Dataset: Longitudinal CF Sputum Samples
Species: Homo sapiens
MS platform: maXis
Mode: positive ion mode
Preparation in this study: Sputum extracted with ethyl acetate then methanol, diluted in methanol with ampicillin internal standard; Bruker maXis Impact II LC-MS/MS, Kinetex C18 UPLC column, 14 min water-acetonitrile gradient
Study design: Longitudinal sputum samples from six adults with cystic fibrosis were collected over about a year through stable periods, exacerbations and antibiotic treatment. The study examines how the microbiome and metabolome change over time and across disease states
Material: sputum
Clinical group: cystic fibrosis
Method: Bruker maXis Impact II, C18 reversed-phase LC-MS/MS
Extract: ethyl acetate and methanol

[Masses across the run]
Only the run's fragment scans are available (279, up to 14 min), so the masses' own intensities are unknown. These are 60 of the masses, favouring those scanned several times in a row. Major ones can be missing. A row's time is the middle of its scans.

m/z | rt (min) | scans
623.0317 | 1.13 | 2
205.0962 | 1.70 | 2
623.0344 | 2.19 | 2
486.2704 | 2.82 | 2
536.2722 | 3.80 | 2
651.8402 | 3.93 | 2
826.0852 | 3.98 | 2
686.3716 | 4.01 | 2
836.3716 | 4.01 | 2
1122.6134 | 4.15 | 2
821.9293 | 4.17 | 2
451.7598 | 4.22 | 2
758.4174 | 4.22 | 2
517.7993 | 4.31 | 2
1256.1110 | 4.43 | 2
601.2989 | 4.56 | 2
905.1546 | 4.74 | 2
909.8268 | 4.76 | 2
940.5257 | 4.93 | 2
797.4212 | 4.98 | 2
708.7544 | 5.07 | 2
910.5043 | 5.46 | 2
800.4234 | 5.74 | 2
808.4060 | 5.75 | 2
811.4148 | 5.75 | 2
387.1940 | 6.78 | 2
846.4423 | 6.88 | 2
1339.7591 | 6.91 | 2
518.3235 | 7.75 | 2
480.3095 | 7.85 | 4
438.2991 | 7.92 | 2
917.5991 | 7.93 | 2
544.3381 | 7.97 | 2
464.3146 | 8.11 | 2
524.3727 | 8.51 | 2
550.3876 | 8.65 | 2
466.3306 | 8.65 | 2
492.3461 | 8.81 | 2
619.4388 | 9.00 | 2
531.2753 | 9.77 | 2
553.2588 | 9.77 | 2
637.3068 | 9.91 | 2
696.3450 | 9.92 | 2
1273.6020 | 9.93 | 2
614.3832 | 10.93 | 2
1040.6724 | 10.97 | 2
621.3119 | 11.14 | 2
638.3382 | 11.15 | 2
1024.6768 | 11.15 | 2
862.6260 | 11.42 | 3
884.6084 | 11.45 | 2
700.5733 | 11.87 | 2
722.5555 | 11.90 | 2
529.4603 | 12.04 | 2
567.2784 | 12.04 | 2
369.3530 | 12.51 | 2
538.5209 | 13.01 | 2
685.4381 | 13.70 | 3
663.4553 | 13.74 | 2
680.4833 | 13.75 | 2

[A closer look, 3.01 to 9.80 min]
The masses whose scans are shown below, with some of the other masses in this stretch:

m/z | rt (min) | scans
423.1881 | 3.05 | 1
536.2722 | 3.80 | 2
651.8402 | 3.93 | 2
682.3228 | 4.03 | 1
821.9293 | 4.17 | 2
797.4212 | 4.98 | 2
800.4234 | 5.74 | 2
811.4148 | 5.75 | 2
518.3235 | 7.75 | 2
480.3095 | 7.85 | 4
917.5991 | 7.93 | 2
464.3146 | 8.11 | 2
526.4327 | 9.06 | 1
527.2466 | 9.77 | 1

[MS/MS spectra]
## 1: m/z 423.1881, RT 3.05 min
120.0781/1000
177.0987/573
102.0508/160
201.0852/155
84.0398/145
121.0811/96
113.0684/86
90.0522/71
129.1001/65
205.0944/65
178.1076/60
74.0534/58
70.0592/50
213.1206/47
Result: Assigned ions: 178.1076 C7H16NO4+, 177.0987 C5H13N4O3+. Tentative composition C19H27N4O7+. Estimated probability 0.66.

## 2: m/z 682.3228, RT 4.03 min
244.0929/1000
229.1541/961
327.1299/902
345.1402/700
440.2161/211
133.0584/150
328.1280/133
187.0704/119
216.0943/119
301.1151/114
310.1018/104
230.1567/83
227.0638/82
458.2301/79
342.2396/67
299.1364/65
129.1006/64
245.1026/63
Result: Tentative composition C33H49KN5O8+. Another ion of the same compound would help confirm this. Estimated probability 0.50.

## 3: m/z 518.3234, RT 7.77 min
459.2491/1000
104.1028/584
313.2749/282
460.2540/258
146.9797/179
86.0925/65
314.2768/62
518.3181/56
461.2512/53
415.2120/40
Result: Peaks explained: 459.2491 C21H41NaO7P+, 313.2749 C19H37O3+. C24H50NO7P, seen as [M+Na]+: LPC 16:0. Branching and the place of the chain on the backbone are not determined.

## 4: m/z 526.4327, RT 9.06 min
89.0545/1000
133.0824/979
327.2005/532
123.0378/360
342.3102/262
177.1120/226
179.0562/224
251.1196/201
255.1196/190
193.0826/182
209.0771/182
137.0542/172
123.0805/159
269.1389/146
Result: Tentative composition C27H60NO8+. The call may need more than this one scan. Much of the strong signal is not assigned to this ion.

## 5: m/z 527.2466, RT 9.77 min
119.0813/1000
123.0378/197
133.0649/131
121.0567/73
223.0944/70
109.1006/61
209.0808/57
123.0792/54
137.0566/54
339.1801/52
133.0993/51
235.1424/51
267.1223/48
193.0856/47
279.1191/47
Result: By mass alone: 119.0813 C4H11N2O2+, 109.1006 C8H13+.

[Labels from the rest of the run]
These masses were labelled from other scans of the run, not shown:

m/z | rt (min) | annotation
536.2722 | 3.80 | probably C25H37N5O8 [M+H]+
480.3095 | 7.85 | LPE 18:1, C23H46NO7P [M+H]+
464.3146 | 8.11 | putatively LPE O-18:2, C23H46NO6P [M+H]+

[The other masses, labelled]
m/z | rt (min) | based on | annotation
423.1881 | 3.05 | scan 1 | tentatively C19H27N4O7+
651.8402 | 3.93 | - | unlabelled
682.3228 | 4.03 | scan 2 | tentatively C33H49KN5O8+
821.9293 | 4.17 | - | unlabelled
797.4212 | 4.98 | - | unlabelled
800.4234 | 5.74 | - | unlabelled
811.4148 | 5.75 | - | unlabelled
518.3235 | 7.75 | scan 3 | putatively LPC 16:0, C24H50NO7P [M+Na]+
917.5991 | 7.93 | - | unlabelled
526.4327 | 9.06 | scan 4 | tentatively C27H60NO8+ (the spectrum may be mixed)
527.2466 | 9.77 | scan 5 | unlabelled